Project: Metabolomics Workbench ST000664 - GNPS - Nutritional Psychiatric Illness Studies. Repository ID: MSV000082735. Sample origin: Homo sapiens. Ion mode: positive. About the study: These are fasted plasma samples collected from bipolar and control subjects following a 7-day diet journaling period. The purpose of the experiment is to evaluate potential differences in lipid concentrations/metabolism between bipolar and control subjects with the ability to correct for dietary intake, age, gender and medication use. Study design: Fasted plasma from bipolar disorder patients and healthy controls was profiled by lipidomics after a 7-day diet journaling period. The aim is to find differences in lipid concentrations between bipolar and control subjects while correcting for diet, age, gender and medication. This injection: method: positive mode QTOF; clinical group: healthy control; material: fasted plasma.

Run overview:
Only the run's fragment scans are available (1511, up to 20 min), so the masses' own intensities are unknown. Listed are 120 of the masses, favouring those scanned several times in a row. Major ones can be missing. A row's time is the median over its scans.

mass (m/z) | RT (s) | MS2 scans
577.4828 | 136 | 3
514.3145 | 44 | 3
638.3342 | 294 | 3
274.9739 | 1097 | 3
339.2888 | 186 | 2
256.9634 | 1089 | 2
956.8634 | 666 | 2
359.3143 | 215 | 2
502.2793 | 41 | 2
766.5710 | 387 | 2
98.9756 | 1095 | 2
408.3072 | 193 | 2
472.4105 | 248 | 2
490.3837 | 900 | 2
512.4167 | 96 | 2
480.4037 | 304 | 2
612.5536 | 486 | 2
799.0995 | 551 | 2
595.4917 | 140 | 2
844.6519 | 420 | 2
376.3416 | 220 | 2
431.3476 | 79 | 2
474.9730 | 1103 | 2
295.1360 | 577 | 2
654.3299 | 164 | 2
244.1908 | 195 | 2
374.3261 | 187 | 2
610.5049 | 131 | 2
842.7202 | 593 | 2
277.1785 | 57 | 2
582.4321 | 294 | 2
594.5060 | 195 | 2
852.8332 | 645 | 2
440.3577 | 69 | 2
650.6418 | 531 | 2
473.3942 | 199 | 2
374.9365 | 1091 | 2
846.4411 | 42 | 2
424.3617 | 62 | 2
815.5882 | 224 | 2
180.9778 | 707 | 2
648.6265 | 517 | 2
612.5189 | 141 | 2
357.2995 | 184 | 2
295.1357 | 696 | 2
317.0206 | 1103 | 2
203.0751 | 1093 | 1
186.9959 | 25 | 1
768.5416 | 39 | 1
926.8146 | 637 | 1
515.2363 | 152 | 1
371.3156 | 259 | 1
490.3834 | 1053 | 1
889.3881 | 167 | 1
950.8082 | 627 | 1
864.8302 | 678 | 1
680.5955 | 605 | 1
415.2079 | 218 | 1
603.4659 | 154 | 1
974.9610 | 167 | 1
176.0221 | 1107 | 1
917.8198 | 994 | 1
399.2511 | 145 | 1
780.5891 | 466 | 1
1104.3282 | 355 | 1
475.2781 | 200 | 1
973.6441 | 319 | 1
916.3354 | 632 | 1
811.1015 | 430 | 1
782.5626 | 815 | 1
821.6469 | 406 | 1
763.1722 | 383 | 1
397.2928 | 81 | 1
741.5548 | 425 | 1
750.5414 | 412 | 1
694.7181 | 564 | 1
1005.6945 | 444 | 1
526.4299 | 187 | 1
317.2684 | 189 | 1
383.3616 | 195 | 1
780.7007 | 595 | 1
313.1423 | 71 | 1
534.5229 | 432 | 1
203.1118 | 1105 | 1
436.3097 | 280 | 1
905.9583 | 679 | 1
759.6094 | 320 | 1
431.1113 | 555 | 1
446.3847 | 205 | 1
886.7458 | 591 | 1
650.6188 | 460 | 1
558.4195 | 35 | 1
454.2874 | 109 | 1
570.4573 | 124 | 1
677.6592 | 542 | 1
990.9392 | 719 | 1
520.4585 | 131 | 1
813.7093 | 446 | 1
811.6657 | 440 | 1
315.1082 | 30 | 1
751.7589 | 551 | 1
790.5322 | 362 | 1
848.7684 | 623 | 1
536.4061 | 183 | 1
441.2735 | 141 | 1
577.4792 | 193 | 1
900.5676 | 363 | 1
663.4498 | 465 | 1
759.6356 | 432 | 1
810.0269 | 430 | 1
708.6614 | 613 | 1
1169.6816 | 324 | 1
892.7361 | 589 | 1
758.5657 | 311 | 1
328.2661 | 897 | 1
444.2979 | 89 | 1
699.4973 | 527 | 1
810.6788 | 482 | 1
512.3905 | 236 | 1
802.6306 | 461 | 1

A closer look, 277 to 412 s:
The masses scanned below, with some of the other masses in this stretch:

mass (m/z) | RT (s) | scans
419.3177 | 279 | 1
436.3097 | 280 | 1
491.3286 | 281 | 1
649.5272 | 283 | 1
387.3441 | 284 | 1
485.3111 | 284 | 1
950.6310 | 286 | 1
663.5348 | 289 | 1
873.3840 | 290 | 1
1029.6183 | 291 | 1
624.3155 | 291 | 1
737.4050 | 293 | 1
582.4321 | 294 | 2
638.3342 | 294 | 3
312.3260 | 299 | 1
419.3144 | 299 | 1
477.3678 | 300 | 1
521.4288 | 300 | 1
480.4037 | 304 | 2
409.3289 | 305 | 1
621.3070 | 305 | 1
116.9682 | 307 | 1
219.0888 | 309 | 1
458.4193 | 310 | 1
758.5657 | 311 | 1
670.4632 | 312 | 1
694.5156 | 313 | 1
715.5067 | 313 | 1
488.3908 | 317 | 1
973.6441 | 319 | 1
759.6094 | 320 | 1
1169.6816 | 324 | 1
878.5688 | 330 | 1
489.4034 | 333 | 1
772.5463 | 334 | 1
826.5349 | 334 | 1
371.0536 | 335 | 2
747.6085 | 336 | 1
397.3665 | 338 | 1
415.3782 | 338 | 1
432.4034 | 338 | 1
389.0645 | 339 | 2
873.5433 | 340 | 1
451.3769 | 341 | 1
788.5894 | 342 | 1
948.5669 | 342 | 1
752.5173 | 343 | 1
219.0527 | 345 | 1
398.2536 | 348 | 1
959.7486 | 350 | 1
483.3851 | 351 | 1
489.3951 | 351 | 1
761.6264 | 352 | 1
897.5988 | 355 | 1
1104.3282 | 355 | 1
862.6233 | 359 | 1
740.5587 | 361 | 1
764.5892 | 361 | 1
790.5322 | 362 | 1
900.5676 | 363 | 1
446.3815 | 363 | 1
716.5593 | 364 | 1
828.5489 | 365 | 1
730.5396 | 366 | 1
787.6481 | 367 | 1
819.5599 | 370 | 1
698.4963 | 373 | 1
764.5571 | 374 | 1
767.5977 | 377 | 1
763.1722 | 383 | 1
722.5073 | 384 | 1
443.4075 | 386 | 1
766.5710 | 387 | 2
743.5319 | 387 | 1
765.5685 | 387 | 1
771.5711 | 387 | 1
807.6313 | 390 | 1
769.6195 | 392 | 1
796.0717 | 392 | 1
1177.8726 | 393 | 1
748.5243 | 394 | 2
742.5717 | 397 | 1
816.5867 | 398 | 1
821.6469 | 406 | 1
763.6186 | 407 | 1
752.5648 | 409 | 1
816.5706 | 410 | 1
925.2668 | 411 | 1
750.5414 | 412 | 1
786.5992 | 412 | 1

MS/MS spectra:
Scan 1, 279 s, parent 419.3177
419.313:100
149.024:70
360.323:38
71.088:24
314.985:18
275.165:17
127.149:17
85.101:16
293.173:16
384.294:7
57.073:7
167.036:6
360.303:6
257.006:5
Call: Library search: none. No formula scored well. Low-mass fragments fit 127.149 C9H19+, 85.101 C6H13+.

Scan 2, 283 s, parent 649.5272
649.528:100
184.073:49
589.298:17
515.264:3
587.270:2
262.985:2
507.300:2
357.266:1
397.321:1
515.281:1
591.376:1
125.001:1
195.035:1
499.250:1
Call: [M+H]+ of SM 30:0;O2, C35H73N2O6P (rule-based lipid annotation). Only the total of carbons and double bonds is known.
Annotated peaks:
- 649.528 = precursor
- 184.073 = C5H15NO4P+

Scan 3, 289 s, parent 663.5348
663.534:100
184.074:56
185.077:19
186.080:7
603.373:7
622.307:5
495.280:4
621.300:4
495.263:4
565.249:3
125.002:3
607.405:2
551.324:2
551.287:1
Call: Likely the lipid SM 31:1;O2 (C36H73N2O6P, [M+H]+). What was isolated is the M+2 isotope of that ion. (p = 0.78)

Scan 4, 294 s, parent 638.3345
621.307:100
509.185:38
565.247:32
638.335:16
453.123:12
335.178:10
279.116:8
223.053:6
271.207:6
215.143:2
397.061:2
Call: Tentative composition C33H54NO7P2+.

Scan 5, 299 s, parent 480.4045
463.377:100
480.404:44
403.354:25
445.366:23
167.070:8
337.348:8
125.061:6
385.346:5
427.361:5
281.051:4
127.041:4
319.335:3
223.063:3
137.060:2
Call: C29H54NO4+; most likely C29H50O4 as [M+NH4]+. No structure assigned. (p = 0.97).
Annotated peaks:
- 480.404 = precursor
- 463.377 = C29H51O4+
- 445.366 = C29H49O3+
- 427.361 = C29H47O2+
- 385.346 = C27H45O+
- 337.348 = C23H45O+
- 167.070 = C9H11O3+
- 125.061 = C7H9O2+
Candidates for C29H50O4 [M+NH4]+, with the chance of each:
- Alpha-Tocospiro A, CC(=O)C1(O)C(C)=C(C)C(=O)C12CCC(C)(CCCC(C)CCCC(C)CCCC(C)C)O2, p=11%
- CC(=O)C12OC(C)(CCCC(C)CCCC(C)CCCC(C)C)CCC1(O)C(=O)C(C)=C2C, p=7%
- not listed, p=82%

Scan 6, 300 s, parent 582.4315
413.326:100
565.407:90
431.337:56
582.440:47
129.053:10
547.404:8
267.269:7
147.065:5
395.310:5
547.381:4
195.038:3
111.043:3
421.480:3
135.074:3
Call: Tentative composition C33H60NO7+. (p = 0.64).
Annotated peaks:
- 582.440 = precursor
- 547.404 = C33H55O6+
- 431.337 = C24H47O6+
- 413.326 = C24H45O5+
- 267.269 = C18H35O+
- 147.065 = C6H11O4+

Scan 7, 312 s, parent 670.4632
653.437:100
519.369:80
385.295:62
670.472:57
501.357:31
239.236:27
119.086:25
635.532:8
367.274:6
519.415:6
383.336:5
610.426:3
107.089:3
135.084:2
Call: Tentative composition C40H64NO7+. (p = 0.62).
Annotated peaks:
- 670.472 = precursor
- 519.369 = C31H51O6+
- 501.357 = C31H49O5+
- 385.295 = C22H41O5+
- 239.236 = C16H31O+
- 119.086 = C9H11+

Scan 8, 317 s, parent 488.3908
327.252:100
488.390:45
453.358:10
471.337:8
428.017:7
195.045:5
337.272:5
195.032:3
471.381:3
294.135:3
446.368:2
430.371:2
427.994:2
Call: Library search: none. Ranked ion formulas (unconfirmed): C27H54NO6+ 0.15. Losses from the precursor: H2O + NH3 to 453.358.

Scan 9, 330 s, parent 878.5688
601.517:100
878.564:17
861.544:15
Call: C45H85NO13P+; most likely C45H81O13P as [M+NH4]+. No structure assigned. (p = 0.95). Class: Glycerophospholipids.
Annotated peaks:
- 601.517 = C39H69O4+

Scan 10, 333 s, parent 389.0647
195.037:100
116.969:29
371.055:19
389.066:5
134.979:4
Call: The ion at 195.037 would be the monomer if this is a proton-bound dimer. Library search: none. No formula scored well. Losses from the precursor: H2O to 371.055.

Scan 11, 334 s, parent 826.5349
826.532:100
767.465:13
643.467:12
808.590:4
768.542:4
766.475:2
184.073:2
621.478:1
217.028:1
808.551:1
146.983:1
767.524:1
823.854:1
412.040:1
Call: C46H78NNaO8P+; most likely C46H78NO8P as [M+Na]+. No structure assigned. (p = 0.97). Class: Glycerophospholipids.
Annotated peaks:
- 826.532 = precursor
- 767.465 = C43H69NaO8P+
- 766.475 = C43H70NNaO7P+
- 146.983 = C2H5NaO4P+

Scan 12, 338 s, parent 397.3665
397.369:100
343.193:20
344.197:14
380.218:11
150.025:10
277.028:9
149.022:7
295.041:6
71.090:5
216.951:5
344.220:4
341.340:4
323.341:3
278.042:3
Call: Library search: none. No formula scored well.

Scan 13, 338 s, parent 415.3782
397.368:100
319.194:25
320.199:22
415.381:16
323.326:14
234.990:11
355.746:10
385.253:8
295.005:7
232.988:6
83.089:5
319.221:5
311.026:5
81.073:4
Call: A weak lead: MG 22:0, C25H50O4, [M+H]+. A better scan would help confirm this. (p = 0.54).
Annotated peaks:
- 415.381 = precursor
- 397.368 = C25H49O3+

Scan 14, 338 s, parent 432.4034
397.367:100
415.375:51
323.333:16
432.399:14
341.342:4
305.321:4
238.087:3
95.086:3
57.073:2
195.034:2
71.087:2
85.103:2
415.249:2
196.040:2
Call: Comes out with scan 13, and the two masses fit one molecule, C25H50O4, as [M+H]+ there and [M+NH4]+ here. The ion is then C25H54NO4+.
Annotated peaks:
- 397.367 = C25H49O3+
- 341.342 = C22H45O2+
- 323.333 = C22H43O+
- 305.321 = C22H41+

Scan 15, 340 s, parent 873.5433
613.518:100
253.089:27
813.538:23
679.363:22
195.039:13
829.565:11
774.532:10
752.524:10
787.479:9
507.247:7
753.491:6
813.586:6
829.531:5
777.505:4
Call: C46H82O13P+; most likely C46H81O13P as [M+H]+. No structure assigned. (p = 0.85). Class: Glycerophospholipids.
Annotated peaks:
- 787.479 = C41H72O12P+
- 613.518 = C40H69O4+

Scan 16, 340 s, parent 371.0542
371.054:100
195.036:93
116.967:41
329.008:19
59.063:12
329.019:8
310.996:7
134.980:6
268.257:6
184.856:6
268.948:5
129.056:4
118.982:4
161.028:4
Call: Likely metal adduct ion. (p = 0.78)

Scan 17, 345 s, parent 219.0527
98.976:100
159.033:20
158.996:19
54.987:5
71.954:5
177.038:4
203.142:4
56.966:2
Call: Likely metal adduct ion. (p = 0.60)

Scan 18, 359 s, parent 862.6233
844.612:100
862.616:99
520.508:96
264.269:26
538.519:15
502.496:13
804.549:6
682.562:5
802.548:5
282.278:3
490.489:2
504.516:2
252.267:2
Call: Level 4: C46H87NO13 | [M+H]+.
Annotated peaks:
- 844.612 = C46H86NO12+
- 804.549 = C42H78NO13+
- 682.562 = C40H76NO7+
- 538.519 = C34H68NO3+
- 520.508 = C34H66NO2+
- 502.496 = C34H64NO+
- 264.269 = C18H34N+

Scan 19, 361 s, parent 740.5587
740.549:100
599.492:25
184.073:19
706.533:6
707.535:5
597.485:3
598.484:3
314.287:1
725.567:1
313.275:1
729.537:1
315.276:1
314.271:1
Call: Level 3: PC O-34:4 | C42H78NO7P | [M+H]+.
Annotated peaks:
- 706.533 = C42H75O6P+•
- 598.484 = C31H69NO7P+
- 184.073 = C5H15NO4P+

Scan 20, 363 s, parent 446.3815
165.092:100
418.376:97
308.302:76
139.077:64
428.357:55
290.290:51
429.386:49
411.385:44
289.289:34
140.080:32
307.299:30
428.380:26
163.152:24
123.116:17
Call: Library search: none. No formula scored well.

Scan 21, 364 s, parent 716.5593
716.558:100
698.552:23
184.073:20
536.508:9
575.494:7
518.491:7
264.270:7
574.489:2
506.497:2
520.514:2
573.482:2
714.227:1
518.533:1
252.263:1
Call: Lipid: PC O-32:2 (C40H78NO7P, [M+H]+).
Annotated peaks:
- 716.558 = precursor
- 698.552 = C40H77NO6P+
- 536.508 = C34H66NO3+
- 518.533 = C35H68NO+
- 518.491 = C34H64NO2+
- 264.270 = C18H34N+
- 184.073 = C5H15NO4P+

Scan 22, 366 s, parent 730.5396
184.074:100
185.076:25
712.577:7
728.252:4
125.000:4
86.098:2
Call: Lipid: PC 32:2 (C40H76NO8P, [M+H]+).
Annotated peaks:
- 184.074 = C5H15NO4P+

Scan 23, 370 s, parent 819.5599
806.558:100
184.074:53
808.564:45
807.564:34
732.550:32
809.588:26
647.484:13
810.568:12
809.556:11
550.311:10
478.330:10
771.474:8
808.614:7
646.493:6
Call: Tentative composition C46H80N2O8P+. (p = 0.56).
Annotated peaks:
- 806.558 = C45H79N2O8P+•
- 647.484 = C39H68O5P+
- 184.074 = C5H15NO4P+

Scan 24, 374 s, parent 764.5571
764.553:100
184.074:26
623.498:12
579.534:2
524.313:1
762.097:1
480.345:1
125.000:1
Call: Level 3: PC O-36:6 | C44H78NO7P | [M+H]+.
Annotated peaks:
- 764.553 = precursor
- 579.534 = C37H71O4+
- 184.074 = C5H15NO4P+

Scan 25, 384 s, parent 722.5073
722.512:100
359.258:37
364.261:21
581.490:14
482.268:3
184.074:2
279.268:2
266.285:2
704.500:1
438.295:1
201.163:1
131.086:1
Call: Ion formula C41H73NO7P+; adduct and structure open. (p = 1.00). Class: Glycerophospholipids.
Annotated peaks:
- 722.512 = precursor
- 704.500 = C41H71NO6P+
- 482.268 = C25H41NO6P+
- 364.261 = C18H39NO4P+
- 359.258 = C23H35O3+
- 279.268 = C19H35O+
- 266.285 = C18H36N+
- 184.074 = C5H15NO4P+

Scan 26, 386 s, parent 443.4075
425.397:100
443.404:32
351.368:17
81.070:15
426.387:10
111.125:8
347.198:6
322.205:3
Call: Tentative composition C27H55O4+. This ion alone may not settle the call. (p = 0.58).
Annotated peaks:
- 425.397 = C27H53O3+
- 81.070 = C6H9+

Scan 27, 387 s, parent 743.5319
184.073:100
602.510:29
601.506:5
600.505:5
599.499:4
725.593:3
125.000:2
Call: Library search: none. Ranked ion formulas (unconfirmed): C40H76N2O8P+ 0.12.

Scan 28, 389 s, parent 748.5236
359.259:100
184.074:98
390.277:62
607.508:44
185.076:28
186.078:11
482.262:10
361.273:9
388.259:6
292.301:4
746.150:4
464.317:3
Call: Ion formula C43H75NO7P+; adduct and structure open. (p = 1.00). Class: Glycerophospholipids.
Annotated peaks:
- 390.277 = C20H41NO4P+
- 361.273 = C23H37O3+
- 359.259 = C23H35O3+
- 292.301 = C20H38N+
- 184.074 = C5H15NO4P+

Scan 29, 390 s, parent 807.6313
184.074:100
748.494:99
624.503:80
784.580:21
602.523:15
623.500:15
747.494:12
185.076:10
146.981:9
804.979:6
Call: Ion formula C45H89N2NaO6P+; adduct and structure open. This ion alone may not settle the call. (p = 0.93)

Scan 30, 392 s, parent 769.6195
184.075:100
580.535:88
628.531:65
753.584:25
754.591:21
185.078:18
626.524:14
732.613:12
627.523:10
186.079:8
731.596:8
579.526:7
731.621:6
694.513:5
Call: Precursor ion composition C44H86N2O6P+; no structure assigned.
Annotated peaks:
- 627.523 = C36H72N2O4P+
- 184.075 = C5H15NO4P+

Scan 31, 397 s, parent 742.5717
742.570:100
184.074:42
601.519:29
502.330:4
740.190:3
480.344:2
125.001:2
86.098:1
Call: ether phosphatidylcholine; PC O-34:3; C42H80NO7P; [M+H]+.
Annotated peaks:
- 742.570 = precursor
- 601.519 = C39H69O4+
- 502.330 = C26H49NO6P+
- 480.344 = C24H51NO6P+
- 184.074 = C5H15NO4P+

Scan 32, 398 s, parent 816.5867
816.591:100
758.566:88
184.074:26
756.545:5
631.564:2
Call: C48H83NO7P+; most likely C48H82NO7P as [M+H]+. No structure assigned. (p = 0.95). Class: Glycerophospholipids.
Annotated peaks:
- 816.591 = precursor
- 758.566 = C46H79O6P+•
- 184.074 = C5H15NO4P+

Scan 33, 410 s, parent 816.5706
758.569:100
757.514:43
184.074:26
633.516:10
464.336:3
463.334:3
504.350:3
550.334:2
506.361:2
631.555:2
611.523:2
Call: A weak lead: PC 36:3;O2, C44H82NO10P, [M+H]+. A better scan would help confirm this. (p = 0.60).
Annotated peaks:
- 758.569 = C42H81NO8P+
- 184.074 = C5H15NO4P+

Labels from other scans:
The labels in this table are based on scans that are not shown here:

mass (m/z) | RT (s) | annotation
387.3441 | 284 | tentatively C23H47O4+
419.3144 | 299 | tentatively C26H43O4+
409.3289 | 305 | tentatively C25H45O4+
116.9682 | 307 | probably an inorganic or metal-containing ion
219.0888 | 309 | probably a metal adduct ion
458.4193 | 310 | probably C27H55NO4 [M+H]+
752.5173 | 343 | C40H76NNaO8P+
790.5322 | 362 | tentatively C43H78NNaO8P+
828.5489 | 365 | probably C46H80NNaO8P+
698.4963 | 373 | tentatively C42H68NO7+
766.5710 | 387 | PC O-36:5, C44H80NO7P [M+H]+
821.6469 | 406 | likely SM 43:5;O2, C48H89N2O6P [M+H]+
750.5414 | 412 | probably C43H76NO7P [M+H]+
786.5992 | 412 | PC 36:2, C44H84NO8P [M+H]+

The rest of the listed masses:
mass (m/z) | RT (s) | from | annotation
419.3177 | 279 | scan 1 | not assigned
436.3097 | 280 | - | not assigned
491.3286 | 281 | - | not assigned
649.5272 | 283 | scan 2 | SM 30:0;O2, C35H73N2O6P [M+H]+
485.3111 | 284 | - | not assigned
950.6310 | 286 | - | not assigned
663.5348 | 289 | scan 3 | perhaps an isotope peak of C36H74N2O6P+
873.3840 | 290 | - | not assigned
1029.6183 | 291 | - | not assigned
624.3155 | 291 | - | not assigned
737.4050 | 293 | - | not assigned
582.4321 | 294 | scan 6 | tentatively C33H60NO7+
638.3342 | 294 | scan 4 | tentatively C33H54NO7P2+
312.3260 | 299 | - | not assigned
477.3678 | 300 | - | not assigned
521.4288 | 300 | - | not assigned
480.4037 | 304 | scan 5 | probably C29H50O4 [M+NH4]+
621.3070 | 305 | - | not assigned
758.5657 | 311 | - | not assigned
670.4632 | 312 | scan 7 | tentatively C40H64NO7+
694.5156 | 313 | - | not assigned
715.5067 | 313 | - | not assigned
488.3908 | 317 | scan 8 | not assigned
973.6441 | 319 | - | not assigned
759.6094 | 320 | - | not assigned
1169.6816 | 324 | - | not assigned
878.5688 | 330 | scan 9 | probably C45H81O13P [M+NH4]+
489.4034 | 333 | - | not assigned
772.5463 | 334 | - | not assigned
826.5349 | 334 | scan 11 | probably C46H78NO8P [M+Na]+
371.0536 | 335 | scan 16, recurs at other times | probably a metal adduct ion (perhaps background, or a peak's tail)
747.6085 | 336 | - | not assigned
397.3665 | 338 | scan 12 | not assigned
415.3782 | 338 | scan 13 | tentatively MG 22:0, C25H50O4 [M+H]+
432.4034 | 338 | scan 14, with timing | probably [M+NH4]+ of the molecule that gives 415.3782 (tentatively MG 22:0)
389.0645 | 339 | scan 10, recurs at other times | not assigned (perhaps background, or a peak's tail)
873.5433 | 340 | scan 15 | probably C46H81O13P [M+H]+
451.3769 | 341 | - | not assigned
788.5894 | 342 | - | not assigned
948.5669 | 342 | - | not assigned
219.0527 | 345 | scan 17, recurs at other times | probably a metal adduct ion (perhaps background, or a peak's tail)
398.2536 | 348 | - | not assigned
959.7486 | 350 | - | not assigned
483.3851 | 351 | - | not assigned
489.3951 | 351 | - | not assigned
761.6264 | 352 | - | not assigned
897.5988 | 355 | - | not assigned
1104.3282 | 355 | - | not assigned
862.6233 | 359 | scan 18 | probably C46H87NO13 [M+H]+
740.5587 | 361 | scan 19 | PC O-34:4, C42H78NO7P [M+H]+
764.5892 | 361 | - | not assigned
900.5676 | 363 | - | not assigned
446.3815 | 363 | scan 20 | not assigned
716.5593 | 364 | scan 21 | PC O-32:2, C40H78NO7P [M+H]+
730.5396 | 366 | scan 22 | PC 32:2, C40H76NO8P [M+H]+
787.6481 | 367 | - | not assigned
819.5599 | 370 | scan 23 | tentatively C46H80N2O8P+
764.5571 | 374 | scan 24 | PC O-36:6, C44H78NO7P [M+H]+
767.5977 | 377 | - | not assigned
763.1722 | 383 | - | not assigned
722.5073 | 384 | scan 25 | C41H73NO7P+
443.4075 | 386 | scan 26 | tentatively C27H55O4+
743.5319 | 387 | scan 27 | not assigned
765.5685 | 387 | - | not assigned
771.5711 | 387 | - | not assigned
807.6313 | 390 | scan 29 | probably C45H89N2NaO6P+
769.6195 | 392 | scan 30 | C44H86N2O6P+
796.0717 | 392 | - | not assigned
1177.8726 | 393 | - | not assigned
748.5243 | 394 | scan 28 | C43H75NO7P+
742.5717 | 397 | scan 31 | PC O-34:3, C42H80NO7P [M+H]+
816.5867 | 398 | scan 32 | probably C48H82NO7P [M+H]+
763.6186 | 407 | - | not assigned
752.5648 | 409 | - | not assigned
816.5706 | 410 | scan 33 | tentatively PC 36:3;O2, C44H82NO10P [M+H]+
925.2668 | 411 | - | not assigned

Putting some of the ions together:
- At 338 s, 2 masses probably come from one molecule, tentatively MG 22:0 (C25H50O4): 415.3782 [M+H]+ and 432.4034 [M+NH4]+.